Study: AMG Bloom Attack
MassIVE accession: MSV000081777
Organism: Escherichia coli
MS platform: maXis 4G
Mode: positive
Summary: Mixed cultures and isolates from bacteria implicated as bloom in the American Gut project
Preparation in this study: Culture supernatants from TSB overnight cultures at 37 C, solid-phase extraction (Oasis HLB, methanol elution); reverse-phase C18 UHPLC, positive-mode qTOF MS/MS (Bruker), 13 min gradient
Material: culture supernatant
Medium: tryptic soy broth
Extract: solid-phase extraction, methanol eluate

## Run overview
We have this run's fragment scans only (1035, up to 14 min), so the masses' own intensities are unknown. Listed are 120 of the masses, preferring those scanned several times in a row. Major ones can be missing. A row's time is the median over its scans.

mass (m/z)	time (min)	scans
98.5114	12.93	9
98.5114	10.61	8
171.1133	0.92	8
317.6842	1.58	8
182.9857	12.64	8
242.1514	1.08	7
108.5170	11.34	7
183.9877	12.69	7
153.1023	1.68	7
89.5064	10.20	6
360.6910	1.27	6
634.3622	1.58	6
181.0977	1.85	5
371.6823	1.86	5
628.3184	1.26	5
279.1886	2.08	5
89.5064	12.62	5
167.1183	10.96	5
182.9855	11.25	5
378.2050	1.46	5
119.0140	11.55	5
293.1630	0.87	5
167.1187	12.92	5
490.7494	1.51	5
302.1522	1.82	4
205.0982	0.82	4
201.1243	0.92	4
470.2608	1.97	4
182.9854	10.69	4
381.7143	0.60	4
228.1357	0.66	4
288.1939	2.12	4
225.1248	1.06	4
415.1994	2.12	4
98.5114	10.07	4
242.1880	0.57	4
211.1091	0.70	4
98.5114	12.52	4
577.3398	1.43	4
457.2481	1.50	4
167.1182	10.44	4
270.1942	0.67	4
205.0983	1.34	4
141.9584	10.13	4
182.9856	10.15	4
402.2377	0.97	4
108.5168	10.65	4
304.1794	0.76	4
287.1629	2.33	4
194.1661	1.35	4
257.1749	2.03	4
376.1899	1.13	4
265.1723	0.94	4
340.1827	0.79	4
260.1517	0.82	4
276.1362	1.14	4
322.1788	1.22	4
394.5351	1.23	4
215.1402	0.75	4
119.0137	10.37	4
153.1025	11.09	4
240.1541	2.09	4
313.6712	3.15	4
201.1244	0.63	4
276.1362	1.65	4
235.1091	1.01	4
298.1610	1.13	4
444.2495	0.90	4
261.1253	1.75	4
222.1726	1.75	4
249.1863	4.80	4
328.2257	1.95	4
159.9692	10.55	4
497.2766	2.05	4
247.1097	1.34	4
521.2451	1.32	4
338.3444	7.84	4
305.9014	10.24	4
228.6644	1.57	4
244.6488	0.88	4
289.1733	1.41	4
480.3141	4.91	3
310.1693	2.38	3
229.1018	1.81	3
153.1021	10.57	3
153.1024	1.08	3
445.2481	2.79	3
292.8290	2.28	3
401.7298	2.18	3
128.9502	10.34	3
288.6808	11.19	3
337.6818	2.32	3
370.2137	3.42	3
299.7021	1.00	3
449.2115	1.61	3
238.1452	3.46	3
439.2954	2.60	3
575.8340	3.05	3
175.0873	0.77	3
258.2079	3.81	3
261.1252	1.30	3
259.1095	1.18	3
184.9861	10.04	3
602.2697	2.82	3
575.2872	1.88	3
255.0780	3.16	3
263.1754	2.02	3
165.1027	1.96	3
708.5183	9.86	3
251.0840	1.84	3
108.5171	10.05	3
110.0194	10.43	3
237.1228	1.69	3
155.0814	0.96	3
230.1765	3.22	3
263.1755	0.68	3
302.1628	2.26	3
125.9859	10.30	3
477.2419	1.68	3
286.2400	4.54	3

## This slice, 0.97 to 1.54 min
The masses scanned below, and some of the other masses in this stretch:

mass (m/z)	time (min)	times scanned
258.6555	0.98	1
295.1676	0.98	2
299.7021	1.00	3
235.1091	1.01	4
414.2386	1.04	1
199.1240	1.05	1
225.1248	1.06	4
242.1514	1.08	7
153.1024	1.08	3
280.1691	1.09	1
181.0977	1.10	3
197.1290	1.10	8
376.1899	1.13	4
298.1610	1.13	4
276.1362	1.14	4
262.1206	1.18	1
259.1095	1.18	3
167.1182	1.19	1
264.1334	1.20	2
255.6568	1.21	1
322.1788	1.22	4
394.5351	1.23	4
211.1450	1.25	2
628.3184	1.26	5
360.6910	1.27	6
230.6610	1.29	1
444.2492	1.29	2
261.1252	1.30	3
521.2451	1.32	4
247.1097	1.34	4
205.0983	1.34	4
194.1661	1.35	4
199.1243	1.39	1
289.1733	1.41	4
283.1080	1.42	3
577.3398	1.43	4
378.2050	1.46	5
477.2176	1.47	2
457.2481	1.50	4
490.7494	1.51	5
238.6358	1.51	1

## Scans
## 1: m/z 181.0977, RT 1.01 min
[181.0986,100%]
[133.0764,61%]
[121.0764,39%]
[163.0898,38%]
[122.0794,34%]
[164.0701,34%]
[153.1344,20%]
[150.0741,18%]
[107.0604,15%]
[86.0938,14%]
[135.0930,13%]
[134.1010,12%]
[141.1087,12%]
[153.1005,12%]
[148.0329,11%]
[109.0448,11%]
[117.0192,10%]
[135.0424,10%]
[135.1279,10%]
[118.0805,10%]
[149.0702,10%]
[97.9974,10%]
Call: Composition C9H13N2O2+; not identified further.

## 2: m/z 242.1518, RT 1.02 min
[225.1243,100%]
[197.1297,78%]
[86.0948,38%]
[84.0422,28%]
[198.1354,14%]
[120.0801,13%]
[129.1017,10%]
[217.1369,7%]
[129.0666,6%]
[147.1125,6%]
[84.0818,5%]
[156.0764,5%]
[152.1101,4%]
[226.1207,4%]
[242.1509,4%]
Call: [M+H]+ of C11H19N3O3; a weak lead is CC(C)CC1NC(=O)C(CCC(N)=O)NC1=O or something close to it. Likely class: Carboxylic acids and derivatives.
Fragment ions:
  242.1509 precursor
  225.1243 C11H17N2O3+ (loss of NH3)
  197.1297 C10H17N2O2+ (loss of CH3NO)
  156.0764 C6H10N3O2+ (loss of C5H10O)
  147.1125 C6H15N2O2+ (loss of C5H5NO)
  129.1017 C6H13N2O+
  129.0666 C5H9N2O2+
  120.0801 C8H10N+
  86.0948 C5H12N+
  84.0818 C5H10N+

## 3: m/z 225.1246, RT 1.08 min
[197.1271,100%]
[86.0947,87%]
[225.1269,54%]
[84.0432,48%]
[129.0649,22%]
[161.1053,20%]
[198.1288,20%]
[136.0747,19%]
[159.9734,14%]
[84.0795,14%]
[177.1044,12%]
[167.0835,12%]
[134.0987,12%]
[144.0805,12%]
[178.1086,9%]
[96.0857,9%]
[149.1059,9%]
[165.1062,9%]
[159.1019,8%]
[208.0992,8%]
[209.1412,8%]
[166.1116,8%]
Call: Appears at about the same time as scan 2, and the two masses fit one molecule, C11H19N3O3, as [M+H]+ there and [M+H-NH3]+ here. From this scan alone: Formula candidates: C11H17N2O3+, score 0.60. If right, neutral C11H16N2O3, [M+H]+. Assuming C11H17N2O3+: peaks explained: 197.1271 C10H17N2O2+, 161.1053 C10H13N2+, 159.1019 C8H15O3+, 149.1059 C9H13N2+, 144.0805 C10H10N+, 136.0747 C8H10NO+, 129.0649 C5H9N2O2+, 86.0947 C5H12N+, 84.0795 C5H10N+, 84.0432 C4H6NO+. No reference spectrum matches.

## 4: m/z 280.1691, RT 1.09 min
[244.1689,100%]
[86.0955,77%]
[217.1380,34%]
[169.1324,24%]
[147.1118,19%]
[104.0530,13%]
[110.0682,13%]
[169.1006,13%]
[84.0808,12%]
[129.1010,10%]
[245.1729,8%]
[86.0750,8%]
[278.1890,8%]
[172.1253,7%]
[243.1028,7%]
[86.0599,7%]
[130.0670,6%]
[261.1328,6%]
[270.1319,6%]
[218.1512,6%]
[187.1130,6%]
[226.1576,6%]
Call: Fragments with one fitting formula: 86.0955 C5H12N+, 86.0599 C4H8NO+, 84.0808 C5H10N+. Possible markers: 86.0955 (leucine or isoleucine immonium). Formula: undetermined. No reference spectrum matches.

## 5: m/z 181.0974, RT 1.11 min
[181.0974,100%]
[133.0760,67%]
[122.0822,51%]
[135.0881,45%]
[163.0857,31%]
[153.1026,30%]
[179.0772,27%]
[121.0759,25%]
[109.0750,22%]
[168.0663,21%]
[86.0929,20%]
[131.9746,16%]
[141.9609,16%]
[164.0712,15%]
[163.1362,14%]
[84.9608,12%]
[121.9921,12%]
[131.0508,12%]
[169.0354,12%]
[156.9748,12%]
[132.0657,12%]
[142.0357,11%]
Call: Composition C9H13N2O2+; not identified further.

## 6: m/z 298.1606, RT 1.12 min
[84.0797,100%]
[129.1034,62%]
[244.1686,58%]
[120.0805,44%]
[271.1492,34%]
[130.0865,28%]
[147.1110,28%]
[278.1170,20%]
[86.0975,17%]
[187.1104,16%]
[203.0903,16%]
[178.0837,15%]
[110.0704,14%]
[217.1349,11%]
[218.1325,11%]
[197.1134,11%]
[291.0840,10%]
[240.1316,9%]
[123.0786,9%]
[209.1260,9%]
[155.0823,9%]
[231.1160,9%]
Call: Neutral losses: HCN to 271.1492. Fragments with one fitting formula: 147.1110 C6H15N2O2+, 129.1034 C6H13N2O+, 86.0975 C5H12N+, 84.0797 C5H10N+. Possible markers: 86.0975 (leucine or isoleucine immonium), 84.0797 (lysine or pipecolate immonium). Formula: undetermined. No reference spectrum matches.

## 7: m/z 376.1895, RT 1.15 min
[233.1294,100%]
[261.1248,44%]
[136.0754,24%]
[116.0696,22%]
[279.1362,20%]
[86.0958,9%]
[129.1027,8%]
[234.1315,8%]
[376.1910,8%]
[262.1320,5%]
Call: [M+H]+ of C19H25N3O5; probably Pro-Tyr-Pro, O=C(NC(Cc1ccc(O)cc1)C(=O)N1CCCC1C(=O)O)C1CCCN1 or a near isomer.
Fragment ions:
  262.1320 C17H16N3+
  136.0754 C8H10NO+
  129.1027 C6H13N2O+
  116.0696 C5H10NO2+
  86.0958 C5H12N+

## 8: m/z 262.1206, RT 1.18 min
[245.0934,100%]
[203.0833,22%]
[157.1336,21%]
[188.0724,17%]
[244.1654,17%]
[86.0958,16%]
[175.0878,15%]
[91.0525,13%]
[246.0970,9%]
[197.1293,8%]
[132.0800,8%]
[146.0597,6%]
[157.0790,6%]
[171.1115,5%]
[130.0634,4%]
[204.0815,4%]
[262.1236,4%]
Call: Ion C13H16N3O3+, likely [M+H]+ of C13H15N3O3; structure open.
Possible structures for C13H15N3O3 [M+H]+ (probability):
  2-[(2S,5S)-5-benzyl-3,6-dioxopiperazin-2-yl]acetamide, NC(=O)CC1NC(=O)C(Cc2ccccc2)NC1=O (in silico) 21%
  not listed 79%
Fragment ions:
  245.0934 C13H13N2O3+ (loss of NH3)
  175.0878 C10H11N2O+ (loss of C3H5NO2)
  146.0597 C9H8NO+
  132.0800 C9H10N+
  130.0634 C9H8N+
  91.0525 C7H7+
  86.0958 C5H12N+

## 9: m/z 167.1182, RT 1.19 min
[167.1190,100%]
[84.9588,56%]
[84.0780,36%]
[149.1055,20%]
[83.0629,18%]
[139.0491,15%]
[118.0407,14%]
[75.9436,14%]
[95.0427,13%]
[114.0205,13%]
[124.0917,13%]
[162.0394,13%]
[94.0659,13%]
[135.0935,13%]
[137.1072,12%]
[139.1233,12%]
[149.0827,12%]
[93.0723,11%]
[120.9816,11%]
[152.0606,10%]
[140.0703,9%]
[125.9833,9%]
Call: Tentative composition C9H15N2O+. Some main peaks are unassigned, so the spectrum may be mixed.

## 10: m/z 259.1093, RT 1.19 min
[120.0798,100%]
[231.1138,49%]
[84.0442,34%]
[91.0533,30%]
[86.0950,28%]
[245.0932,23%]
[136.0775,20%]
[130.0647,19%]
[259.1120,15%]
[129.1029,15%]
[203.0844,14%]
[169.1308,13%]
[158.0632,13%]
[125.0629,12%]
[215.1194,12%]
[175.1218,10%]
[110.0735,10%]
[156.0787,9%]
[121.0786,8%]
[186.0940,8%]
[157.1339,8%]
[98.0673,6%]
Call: Tentative composition C14H15N2O3+.
Fragment ions:
  245.0932 C13H13N2O3+ (loss of CH2)
  231.1138 C13H15N2O2+ (loss of CO)
  215.1194 C13H15N2O+ (loss of CO2)
  175.1218 C11H15N2+ (loss of C3O3)
  130.0647 C9H8N+
  120.0798 C8H10N+
  91.0533 C7H7+
  84.0442 C4H6NO+

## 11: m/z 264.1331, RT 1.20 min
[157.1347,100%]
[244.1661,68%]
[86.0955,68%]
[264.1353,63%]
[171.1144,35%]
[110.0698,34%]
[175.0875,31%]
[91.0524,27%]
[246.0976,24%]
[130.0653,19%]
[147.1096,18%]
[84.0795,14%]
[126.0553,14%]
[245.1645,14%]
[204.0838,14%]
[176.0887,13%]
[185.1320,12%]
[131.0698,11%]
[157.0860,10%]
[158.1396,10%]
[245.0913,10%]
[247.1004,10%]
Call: Tentative composition C13H18N3O3+. This ion alone may not settle the call.

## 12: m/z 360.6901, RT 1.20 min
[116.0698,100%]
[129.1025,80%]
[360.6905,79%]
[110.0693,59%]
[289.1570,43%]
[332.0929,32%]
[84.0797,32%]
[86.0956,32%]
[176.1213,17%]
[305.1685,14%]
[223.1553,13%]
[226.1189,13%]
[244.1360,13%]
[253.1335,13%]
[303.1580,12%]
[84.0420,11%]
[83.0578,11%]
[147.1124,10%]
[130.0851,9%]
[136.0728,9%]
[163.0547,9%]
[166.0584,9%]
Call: Fragments with one fitting formula: 116.0698 C5H10NO2+, 86.0956 C5H12N+, 84.0797 C5H10N+. Possible markers: 86.0956 (leucine or isoleucine immonium), 84.0797 (lysine or pipecolate immonium). Formula: undetermined. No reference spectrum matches.

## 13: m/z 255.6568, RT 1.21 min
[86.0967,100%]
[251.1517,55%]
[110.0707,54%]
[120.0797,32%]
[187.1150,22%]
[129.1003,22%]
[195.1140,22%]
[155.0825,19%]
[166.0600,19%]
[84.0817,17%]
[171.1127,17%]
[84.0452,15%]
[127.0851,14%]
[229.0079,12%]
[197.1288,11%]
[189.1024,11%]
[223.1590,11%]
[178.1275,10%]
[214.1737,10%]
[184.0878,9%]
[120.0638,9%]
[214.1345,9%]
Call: Formula: undetermined. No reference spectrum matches.

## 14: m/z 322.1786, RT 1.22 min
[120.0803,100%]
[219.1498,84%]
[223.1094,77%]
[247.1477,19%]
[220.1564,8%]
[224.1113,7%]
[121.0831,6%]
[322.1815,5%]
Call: [M+H]+ of C16H23N3O4; probably Val-Phe-Gly, CC(C)C(N)C(=O)NC(Cc1ccccc1)C(=O)NCC(=O)O or a near isomer.
Fragment ions:
  219.1498 C13H19N2O+
  120.0803 C8H10N+

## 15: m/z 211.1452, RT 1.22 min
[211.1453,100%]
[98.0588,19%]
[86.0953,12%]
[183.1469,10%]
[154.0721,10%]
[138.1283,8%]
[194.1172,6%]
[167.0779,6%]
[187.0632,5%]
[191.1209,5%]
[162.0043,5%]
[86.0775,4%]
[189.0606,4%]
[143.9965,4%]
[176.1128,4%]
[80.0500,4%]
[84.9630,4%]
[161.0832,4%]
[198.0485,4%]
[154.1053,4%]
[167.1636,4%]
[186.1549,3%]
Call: Tentative composition C11H19N2O2+. Likely class: Carboxylic acids and derivatives.
Possible structures for C11H18N2O2 [M+H]+ (probability):
  Cyclo(proline-leucine), CC(C)CC1NC(=O)C2CCCN2C1=O 35%
  not listed 65%
Fragment ions:
  211.1453 precursor
  194.1172 C11H16NO2+ (loss of NH3)
  183.1469 C10H19N2O+ (loss of CO)
  138.1283 C9H16N+ (loss of C2H3NO2)
  98.0588 C5H8NO+
  86.0953 C5H12N+
  80.0500 C5H6N+

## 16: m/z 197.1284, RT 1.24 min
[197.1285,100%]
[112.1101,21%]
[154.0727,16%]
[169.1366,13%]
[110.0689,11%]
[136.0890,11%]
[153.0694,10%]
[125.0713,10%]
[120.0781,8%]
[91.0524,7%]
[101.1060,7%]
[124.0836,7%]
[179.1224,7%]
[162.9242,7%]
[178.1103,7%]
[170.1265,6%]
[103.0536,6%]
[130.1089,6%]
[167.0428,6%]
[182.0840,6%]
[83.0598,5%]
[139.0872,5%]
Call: Tentative composition C10H17N2O2+. This scan alone may not settle the call.

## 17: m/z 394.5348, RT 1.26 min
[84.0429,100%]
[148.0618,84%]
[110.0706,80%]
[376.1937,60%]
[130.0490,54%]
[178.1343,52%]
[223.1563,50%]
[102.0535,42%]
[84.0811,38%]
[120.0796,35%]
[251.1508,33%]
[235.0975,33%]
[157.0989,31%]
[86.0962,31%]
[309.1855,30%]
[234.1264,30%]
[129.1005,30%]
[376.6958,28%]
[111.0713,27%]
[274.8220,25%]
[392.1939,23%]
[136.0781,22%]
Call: Fragments with one fitting formula: 102.0535 C4H8NO2+, 86.0962 C5H12N+, 84.0811 C5H10N+. Possible markers: 86.0962 (leucine or isoleucine immonium), 84.0811 (lysine or pipecolate immonium). Formula: undetermined. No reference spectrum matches.

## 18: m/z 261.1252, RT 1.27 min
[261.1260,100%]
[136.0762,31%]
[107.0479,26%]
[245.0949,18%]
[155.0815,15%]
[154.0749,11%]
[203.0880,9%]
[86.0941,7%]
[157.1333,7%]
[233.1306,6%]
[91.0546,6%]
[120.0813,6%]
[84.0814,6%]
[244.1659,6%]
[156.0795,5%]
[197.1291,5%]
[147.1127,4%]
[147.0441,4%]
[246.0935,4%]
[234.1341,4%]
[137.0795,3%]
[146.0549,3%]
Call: Neutral losses: CO to 233.1306. Fragments with one fitting formula: 120.0813 C8H10N+, 91.0546 C7H7+, 84.0814 C5H10N+. Possible markers: 120.0813 (phenylalanine immonium), 91.0546 (benzyl or tropylium), 84.0814 (lysine or pipecolate immonium). Formula candidates: C11H21N2O3S+, score 0.20. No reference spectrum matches.

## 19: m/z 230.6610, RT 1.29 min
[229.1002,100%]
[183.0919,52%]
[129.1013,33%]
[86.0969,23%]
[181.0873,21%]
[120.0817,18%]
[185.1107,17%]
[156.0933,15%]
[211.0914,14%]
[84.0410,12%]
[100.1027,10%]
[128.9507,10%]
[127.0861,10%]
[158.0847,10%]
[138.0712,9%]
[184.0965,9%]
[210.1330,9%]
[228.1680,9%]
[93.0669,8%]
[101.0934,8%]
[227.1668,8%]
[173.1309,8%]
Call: Formula: undetermined. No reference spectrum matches.

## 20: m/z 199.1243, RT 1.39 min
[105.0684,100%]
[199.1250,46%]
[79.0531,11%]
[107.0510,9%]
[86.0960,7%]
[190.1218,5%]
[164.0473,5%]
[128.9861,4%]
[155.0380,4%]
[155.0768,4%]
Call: Composition C13H15N2+; not identified further. This scan alone may not settle the call.
Possible structures (probability):
  1-[(3-methylphenyl)methyl]pyridin-1-ium-2-amine, Cc1cccc(C[n+]2ccccc2N)c1 as [M]+ 40%
  1-[(3-methylphenyl)methyl]pyridin-4-imine, Cc1cccc(Cn2ccc(=N)cc2)c1 as [M+H]+ 11%
  1-[(2-methylphenyl)methyl]pyridin-4-imine, Cc1ccccc1Cn1ccc(=N)cc1 as [M+H]+ 7%
  not listed 42%
Fragment ions:
  105.0684 C8H9+ (loss of C5H6N2)
  79.0531 C6H7+

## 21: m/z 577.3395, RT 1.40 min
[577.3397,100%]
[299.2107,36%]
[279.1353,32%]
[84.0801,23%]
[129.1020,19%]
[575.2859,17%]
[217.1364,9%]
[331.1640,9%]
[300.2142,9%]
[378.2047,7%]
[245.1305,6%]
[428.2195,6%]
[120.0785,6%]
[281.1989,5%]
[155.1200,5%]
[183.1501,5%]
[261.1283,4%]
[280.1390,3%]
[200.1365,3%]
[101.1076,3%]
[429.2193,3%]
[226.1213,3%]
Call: Fragments with one fitting formula: 101.1076 C5H13N2+, 84.0801 C5H10N+. Possible markers: 84.0801 (lysine or pipecolate immonium). Formula: undetermined. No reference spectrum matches.

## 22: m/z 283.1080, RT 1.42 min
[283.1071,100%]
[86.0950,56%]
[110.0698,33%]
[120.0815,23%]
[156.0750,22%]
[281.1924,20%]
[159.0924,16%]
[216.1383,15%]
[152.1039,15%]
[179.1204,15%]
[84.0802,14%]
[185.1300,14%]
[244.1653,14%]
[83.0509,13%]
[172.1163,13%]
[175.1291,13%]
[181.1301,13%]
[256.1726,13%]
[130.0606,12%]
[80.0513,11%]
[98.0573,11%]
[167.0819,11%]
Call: Tentative composition C14H16N2NaO3+. This ion alone may not settle the call.

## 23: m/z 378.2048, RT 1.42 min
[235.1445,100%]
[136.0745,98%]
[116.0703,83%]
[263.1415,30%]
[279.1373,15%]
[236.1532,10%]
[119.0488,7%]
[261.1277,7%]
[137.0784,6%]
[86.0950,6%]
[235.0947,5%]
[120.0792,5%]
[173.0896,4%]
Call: [M+H]+ of C19H27N3O5; a weak lead is Tyr-Val-Pro, CC(C)C(NC(=O)C(N)Cc1ccc(O)cc1)C(=O)N1CCCC1C(=O)O or something close to it. Likely class: Carboxylic acids and derivatives.
Fragment ions:
  235.1445 C13H19N2O2+
  235.0947 C13H15O4+
  136.0745 C8H10NO+
  120.0792 C8H10N+
  119.0488 C8H7O+
  116.0703 C5H10NO2+
  86.0950 C5H12N+

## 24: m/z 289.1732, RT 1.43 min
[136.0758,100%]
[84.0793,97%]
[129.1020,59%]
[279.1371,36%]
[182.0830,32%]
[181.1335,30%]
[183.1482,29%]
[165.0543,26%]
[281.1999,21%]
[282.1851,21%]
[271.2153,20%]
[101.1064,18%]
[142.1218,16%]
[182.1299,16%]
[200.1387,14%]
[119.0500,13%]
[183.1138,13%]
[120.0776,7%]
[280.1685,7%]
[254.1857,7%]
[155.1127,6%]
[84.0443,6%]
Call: Fragments with one fitting formula: 101.1064 C5H13N2+, 84.0793 C5H10N+. Possible markers: 84.0793 (lysine or pipecolate immonium). Formula: undetermined. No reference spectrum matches.

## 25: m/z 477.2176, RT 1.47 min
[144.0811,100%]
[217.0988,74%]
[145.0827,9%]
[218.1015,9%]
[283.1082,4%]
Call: Tentative composition C26H29N4O5+.
Fragment ions:
  144.0811 C10H10N+

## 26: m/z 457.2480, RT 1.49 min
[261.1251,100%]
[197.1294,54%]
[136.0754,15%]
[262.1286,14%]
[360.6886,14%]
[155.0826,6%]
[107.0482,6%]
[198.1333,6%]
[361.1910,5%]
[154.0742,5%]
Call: [M+H]+ of C24H32N4O5; a weak lead is Mabetailiamide, CC(C)C1NC(=O)C2CCCN2C(=O)C(Cc2ccc(O)cc2)NC(=O)C2CCCN2C1=O or something close to it. Likely class: Carboxylic acids and derivatives.
Fragment ions:
  361.1910 C23H25N2O2+
  197.1294 C10H17N2O2+
  155.0826 C7H11N2O2+
  136.0754 C8H10NO+
  107.0482 C7H7O+

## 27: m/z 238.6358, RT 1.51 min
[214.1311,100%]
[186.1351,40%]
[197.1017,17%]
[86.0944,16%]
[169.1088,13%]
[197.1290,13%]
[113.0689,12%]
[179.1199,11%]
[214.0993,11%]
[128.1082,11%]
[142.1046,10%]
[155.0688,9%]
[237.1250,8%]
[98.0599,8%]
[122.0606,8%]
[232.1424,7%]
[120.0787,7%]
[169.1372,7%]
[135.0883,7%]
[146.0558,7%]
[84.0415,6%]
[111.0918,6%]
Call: Formula: undetermined. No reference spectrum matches.

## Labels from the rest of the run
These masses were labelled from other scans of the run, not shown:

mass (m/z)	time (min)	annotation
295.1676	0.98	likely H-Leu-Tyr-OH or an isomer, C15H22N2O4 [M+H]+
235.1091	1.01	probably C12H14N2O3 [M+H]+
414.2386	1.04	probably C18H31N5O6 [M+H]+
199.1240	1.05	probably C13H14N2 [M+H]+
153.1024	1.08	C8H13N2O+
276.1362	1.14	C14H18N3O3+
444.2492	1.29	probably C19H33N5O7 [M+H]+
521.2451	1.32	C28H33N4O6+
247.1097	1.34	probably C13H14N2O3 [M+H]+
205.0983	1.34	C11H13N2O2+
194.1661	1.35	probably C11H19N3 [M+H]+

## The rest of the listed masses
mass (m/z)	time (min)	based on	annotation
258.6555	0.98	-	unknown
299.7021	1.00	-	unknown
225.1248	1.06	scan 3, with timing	probably [M+H-NH3]+ of the molecule that gives 242.1514 (tentatively CC(C)CC1NC(=O)C(CCC(N)=O)NC1=O or an isomer)
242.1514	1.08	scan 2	tentatively CC(C)CC1NC(=O)C(CCC(N)=O)NC1=O or an isomer, C11H19N3O3 [M+H]+
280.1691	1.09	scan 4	unknown
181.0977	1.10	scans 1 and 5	probably C9H13N2O2+
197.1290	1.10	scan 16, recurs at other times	tentatively C10H17N2O2+ (perhaps background, or a peak's tail)
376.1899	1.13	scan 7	likely Pro-Tyr-Pro or an isomer, C19H25N3O5 [M+H]+
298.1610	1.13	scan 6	unknown
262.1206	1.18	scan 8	probably C13H15N3O3 [M+H]+
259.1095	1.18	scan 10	tentatively C14H15N2O3+
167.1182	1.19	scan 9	tentatively C9H15N2O+ (the spectrum may be mixed)
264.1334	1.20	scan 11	tentatively C13H18N3O3+
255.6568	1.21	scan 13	unknown
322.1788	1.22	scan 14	likely Val-Phe-Gly or an isomer, C16H23N3O4 [M+H]+
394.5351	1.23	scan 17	unknown
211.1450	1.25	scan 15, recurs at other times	tentatively C11H19N2O2+ (perhaps background, or a peak's tail)
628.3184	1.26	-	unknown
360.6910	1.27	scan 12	unknown
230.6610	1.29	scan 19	unknown
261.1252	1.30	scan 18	unknown
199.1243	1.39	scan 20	probably C13H15N2+
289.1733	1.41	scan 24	unknown
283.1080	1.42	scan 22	tentatively C14H16N2NaO3+
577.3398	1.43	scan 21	unknown
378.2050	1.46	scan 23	tentatively Tyr-Val-Pro or an isomer, C19H27N3O5 [M+H]+
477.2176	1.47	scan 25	tentatively C26H29N4O5+
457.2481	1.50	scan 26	tentatively Mabetailiamide or an isomer, C24H32N4O5 [M+H]+
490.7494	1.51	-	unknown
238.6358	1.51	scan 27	unknown

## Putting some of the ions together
- At 1.08 min, 2 masses probably come from one molecule, tentatively CC(C)CC1NC(=O)C(CCC(N)=O)NC1=O or an isomer (C11H19N3O3): 242.1514 [M+H]+ and 225.1248 [M+H-NH3]+.